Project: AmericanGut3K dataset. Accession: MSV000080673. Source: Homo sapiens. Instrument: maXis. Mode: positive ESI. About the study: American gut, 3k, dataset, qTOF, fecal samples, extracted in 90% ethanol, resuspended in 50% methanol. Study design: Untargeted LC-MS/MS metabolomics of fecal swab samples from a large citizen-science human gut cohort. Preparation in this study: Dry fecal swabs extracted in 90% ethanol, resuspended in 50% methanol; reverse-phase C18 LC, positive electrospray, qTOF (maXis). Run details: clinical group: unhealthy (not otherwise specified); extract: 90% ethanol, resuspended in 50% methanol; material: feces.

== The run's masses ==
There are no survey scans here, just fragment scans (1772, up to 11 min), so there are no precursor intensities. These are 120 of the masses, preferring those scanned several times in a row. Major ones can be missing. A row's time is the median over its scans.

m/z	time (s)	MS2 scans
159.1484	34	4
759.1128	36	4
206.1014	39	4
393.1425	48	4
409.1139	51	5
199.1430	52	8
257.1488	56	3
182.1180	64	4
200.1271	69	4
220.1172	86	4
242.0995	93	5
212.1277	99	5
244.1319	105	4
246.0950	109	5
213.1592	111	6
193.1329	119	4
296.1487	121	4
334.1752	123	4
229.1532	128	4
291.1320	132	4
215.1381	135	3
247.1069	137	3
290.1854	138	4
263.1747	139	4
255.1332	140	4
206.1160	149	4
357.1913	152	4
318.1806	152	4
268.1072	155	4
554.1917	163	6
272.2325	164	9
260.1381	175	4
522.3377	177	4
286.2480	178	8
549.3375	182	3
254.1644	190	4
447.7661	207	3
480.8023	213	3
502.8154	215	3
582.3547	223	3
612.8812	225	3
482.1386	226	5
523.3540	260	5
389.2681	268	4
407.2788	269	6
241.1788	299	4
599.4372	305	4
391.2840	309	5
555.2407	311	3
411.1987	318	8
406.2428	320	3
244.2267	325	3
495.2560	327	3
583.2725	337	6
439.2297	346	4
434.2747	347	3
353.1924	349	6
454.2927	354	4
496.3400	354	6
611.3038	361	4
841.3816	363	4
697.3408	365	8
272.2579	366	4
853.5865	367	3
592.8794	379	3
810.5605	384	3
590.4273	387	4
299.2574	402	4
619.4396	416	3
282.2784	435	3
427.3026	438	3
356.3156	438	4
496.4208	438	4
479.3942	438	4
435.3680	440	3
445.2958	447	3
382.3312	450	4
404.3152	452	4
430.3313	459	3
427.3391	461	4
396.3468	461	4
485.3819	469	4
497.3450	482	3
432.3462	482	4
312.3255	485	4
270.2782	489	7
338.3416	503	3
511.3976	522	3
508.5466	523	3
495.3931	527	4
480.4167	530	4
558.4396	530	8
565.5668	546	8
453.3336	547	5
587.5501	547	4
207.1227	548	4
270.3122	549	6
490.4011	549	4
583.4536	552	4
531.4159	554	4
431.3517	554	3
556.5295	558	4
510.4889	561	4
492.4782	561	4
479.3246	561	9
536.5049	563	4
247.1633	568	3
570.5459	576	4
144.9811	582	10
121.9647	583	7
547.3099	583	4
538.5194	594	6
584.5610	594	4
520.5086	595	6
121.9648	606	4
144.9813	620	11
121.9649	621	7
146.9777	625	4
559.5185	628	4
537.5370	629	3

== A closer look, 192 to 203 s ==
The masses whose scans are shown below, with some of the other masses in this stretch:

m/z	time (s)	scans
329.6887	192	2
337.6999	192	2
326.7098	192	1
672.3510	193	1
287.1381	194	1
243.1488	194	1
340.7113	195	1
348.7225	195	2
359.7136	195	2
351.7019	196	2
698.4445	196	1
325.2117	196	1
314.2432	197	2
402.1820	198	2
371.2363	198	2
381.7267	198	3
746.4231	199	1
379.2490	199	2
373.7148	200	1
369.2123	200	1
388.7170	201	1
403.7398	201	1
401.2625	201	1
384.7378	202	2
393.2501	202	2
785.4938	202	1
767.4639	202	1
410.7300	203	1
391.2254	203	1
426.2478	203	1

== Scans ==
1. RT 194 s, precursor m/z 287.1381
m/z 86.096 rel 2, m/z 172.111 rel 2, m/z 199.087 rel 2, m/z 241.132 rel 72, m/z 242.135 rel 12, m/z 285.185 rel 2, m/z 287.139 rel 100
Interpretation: C16H19N2O3+; most likely C16H18N2O3 as [M+H]+. No structure assigned. (p = 0.88).
Peaks:
287.139 = C16H19N2O3+ precursor
241.132 = C15H17N2O+ (loss of CH2O2)

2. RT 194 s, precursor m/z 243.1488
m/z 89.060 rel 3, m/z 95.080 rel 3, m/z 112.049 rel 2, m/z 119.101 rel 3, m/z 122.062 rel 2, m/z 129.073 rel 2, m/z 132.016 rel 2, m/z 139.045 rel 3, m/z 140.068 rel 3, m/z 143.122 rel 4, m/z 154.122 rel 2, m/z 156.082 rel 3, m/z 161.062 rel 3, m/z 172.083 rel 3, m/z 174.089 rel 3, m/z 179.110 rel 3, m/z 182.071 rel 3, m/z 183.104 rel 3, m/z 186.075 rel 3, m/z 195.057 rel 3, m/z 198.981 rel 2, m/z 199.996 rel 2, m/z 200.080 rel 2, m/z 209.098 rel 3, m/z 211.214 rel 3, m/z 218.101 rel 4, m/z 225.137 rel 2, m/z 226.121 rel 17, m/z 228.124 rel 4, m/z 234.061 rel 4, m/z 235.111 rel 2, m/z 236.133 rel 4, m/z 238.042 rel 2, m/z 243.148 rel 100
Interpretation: Tentatively Huperzine A, CC=C1C2C=C(C)CC1(N)c1ccc(O)nc1C2 (C15H18N2O, [M+H]+).

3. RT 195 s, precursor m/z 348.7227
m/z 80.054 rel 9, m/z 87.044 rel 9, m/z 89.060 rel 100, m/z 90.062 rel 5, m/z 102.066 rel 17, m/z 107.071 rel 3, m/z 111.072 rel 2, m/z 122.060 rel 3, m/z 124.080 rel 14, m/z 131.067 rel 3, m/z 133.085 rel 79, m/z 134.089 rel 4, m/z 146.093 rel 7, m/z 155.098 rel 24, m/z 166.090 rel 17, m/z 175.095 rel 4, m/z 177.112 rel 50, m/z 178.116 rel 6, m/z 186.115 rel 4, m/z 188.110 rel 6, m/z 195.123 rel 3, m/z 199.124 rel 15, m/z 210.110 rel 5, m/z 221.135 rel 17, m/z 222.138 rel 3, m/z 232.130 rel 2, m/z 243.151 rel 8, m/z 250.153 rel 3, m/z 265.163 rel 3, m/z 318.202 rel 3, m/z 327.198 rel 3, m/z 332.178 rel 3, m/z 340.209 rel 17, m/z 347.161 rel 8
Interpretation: Fragments with one fitting formula: 133.085 C6H13O3+, 89.060 C4H9O2+, 87.044 C4H7O2+.

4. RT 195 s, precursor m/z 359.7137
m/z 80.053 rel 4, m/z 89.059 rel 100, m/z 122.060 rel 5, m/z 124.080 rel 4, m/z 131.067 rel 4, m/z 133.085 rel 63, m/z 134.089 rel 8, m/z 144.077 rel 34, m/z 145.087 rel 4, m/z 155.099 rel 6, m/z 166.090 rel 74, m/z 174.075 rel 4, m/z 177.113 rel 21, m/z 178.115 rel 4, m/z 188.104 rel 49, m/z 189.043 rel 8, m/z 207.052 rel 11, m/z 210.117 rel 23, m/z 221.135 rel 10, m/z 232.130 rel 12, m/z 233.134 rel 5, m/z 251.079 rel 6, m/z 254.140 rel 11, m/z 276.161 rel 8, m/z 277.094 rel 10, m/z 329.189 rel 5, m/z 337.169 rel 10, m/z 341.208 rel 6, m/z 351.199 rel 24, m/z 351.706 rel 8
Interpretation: Fragments with one fitting formula: 133.085 C6H13O3+, 89.059 C4H9O2+.

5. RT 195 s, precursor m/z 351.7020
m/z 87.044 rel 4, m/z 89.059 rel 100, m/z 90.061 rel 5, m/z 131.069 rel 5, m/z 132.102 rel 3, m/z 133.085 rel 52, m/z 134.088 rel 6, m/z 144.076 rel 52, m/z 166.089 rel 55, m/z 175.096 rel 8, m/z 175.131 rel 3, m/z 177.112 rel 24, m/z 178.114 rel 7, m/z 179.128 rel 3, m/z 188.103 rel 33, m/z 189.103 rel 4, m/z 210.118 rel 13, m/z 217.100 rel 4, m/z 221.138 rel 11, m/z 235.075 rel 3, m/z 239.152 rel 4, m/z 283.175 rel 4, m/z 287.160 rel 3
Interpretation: Fragments with one fitting formula: 133.085 C6H13O3+, 89.059 C4H9O2+.

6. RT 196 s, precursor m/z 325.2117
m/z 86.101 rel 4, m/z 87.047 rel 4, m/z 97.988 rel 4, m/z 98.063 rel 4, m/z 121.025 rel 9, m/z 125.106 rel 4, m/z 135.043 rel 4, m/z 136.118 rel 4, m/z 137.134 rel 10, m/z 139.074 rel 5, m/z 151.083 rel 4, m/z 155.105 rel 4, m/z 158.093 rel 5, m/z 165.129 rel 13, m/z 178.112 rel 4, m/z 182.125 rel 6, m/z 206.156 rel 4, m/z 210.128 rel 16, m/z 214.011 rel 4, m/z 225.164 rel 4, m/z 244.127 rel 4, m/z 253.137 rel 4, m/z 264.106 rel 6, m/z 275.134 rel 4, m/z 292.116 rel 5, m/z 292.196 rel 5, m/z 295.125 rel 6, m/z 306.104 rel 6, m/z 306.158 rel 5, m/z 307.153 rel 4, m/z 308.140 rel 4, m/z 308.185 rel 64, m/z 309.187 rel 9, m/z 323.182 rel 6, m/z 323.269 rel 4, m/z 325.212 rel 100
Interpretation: Best ion formula, uncertain: C17H29N2O4+. (p = 0.86).
Peaks:
325.212 = C17H29N2O4+ precursor
308.185 = C17H26NO4+ (loss of NH3)
155.105 = C9H15O2+
139.074 = C8H11O2+
135.043 = C8H7O2+
125.106 = C7H13N2+

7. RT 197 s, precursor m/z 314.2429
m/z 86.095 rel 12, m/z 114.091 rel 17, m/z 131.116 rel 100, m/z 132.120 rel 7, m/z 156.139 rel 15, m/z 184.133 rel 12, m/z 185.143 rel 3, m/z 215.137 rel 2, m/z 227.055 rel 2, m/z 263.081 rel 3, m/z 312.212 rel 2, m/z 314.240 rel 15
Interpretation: Fragments with one fitting formula: 114.091 C6H12NO+, 86.095 C5H12N+. Tentative formulas, best first: C16H32N3O3+, score 0.24.

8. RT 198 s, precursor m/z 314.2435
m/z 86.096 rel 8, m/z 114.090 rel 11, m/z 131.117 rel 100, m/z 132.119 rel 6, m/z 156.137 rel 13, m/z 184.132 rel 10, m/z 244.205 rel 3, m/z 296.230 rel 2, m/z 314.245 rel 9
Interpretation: C16H32N3O3+; most likely C16H31N3O3 as [M+H]+. No structure assigned. (p = 0.78).
Peaks:
314.245 = C16H32N3O3+ precursor
184.132 = C10H18NO2+
156.137 = C9H18NO+
131.117 = C6H15N2O+
114.090 = C6H12NO+
86.096 = C5H12N+

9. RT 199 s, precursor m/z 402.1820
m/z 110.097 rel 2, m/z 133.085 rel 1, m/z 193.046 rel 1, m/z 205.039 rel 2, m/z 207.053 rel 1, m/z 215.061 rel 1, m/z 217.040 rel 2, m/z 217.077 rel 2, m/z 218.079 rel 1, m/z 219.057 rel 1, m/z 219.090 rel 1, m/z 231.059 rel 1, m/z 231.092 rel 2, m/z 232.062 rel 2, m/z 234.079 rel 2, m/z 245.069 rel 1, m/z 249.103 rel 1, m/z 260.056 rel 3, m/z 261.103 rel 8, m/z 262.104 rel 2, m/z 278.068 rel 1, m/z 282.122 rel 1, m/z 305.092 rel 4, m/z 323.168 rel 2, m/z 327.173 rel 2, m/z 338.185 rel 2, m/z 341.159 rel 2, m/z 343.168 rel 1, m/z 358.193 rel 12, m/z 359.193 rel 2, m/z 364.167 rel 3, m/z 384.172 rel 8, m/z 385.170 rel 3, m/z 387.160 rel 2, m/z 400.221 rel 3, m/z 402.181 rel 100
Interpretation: Tentatively moxifloxacin, COc1c(N2CC3CCCNC3C2)c(F)cc2c(=O)c(C(=O)O)cn(C3CC3)c12 (C21H24FN3O4, [M+H]+).

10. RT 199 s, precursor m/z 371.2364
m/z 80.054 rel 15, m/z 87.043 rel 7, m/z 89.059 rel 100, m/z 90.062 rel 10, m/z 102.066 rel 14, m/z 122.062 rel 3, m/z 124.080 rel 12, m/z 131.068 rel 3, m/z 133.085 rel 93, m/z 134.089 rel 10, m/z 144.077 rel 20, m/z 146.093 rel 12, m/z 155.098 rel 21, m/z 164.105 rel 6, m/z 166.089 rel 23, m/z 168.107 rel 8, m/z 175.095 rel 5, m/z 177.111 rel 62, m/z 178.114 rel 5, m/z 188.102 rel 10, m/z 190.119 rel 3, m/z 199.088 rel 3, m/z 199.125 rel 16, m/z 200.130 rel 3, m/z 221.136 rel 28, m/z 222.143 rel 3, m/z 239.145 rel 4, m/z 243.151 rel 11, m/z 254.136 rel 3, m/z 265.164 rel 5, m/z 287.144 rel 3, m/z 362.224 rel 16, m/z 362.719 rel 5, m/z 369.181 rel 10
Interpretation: Fragments with one fitting formula: 89.059 C4H9O2+, 87.043 C4H7O2+.

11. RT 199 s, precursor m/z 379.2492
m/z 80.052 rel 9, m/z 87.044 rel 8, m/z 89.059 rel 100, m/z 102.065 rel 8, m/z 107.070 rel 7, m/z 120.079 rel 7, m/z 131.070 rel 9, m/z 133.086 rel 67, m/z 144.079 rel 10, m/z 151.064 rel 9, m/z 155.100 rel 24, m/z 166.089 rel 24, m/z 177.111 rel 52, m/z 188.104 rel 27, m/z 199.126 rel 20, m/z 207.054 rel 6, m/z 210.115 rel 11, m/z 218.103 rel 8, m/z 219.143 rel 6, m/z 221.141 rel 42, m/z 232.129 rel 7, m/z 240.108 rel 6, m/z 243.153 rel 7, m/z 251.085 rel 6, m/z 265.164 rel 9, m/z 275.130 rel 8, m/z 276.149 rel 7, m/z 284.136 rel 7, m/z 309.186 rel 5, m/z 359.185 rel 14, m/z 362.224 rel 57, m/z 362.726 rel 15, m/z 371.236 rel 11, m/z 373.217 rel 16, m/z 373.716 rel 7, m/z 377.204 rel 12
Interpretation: Best ion formula, uncertain: C22H35O5+. A better scan would help confirm this.

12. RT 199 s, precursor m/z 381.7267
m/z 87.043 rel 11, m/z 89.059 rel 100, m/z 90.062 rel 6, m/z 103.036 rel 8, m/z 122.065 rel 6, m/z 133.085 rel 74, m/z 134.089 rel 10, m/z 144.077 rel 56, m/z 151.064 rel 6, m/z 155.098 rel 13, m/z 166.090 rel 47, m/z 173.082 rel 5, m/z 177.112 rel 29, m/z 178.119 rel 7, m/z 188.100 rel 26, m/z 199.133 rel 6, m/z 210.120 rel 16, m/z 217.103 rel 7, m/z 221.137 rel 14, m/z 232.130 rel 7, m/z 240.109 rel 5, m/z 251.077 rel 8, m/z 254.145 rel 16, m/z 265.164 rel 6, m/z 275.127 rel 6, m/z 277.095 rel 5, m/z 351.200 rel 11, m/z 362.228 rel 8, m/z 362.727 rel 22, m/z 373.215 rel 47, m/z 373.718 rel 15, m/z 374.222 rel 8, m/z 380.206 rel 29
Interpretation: Fragments with one fitting formula: 133.085 C6H13O3+, 89.059 C4H9O2+, 87.043 C4H7O2+.

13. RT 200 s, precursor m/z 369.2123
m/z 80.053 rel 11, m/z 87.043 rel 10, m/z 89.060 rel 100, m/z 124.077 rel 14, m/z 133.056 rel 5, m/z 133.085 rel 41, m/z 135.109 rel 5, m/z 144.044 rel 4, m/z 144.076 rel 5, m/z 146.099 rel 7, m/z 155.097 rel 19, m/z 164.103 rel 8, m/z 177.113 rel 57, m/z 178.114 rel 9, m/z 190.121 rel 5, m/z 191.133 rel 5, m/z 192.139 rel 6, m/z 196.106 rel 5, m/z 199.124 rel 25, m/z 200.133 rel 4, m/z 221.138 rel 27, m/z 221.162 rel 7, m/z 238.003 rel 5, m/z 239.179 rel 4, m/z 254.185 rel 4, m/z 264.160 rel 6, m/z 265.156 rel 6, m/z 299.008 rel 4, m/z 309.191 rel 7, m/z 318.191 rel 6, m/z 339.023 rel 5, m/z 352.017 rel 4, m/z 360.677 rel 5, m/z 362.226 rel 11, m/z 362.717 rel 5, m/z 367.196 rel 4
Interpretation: Probably not a sample metabolite as such: magnesium adduct ion, MgC15H36NO5Cl+. (p = 0.52)

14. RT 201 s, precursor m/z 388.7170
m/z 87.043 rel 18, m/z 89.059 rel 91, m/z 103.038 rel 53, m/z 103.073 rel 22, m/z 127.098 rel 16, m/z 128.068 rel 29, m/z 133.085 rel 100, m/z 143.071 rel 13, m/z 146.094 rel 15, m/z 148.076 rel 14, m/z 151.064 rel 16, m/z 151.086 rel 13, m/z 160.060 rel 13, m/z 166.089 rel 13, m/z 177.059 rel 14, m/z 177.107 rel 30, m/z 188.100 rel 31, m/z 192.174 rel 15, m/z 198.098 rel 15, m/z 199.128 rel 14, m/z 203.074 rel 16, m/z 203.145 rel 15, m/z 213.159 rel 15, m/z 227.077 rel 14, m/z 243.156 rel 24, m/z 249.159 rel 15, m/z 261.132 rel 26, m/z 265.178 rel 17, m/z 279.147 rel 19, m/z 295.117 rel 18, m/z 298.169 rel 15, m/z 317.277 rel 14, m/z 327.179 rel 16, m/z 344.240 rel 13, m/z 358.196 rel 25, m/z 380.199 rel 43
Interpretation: Fragments with one fitting formula: 103.038 C4H7O3+, 89.059 C4H9O2+.

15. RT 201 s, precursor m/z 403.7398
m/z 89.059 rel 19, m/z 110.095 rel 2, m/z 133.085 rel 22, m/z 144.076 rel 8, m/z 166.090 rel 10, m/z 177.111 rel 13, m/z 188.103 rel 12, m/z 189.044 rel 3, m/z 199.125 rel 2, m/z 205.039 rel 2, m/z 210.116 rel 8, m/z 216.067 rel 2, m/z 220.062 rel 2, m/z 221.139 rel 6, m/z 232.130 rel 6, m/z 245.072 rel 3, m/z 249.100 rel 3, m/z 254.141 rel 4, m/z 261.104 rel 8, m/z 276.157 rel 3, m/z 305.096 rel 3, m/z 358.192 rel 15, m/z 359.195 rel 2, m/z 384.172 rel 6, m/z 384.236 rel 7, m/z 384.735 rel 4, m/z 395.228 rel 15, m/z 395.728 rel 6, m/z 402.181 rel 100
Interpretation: Fragments with one fitting formula: 144.076 C5H10N3O2+, 89.059 C4H9O2+.

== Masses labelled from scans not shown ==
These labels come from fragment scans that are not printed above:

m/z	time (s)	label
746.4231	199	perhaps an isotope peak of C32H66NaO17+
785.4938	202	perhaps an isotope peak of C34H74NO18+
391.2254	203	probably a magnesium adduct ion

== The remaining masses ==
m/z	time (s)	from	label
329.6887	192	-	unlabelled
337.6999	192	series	probably a PEG-type polymer or detergent, in a series with steps of C2H4O
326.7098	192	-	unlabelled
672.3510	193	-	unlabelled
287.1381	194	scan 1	probably C16H18N2O3 [M+H]+
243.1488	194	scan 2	tentatively Huperzine A, C15H18N2O [M+H]+
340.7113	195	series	probably a PEG-type polymer or detergent, in a series with steps of C2H4O
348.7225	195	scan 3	unlabelled
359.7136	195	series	probably a PEG-type polymer or detergent, in a series with steps of C2H4O
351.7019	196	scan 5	unlabelled
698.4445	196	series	probably a PEG-type polymer or detergent, in a series with steps of C2H4O
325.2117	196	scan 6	tentatively C17H29N2O4+
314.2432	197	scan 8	probably C16H31N3O3 [M+H]+
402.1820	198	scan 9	tentatively moxifloxacin, C21H24FN3O4 [M+H]+
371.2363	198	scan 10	unlabelled
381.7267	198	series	probably a PEG-type polymer or detergent, in a series with steps of C2H4O
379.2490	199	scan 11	tentatively C22H35O5+
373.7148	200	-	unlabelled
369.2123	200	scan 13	probably a magnesium adduct ion
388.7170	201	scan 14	unlabelled
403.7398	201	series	probably a PEG-type polymer or detergent, in a series with steps of C2H4O
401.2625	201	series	probably a PEG-type polymer or detergent, in a series with steps of C2H4O
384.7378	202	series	probably a PEG-type polymer or detergent, in a series with steps of C2H4O
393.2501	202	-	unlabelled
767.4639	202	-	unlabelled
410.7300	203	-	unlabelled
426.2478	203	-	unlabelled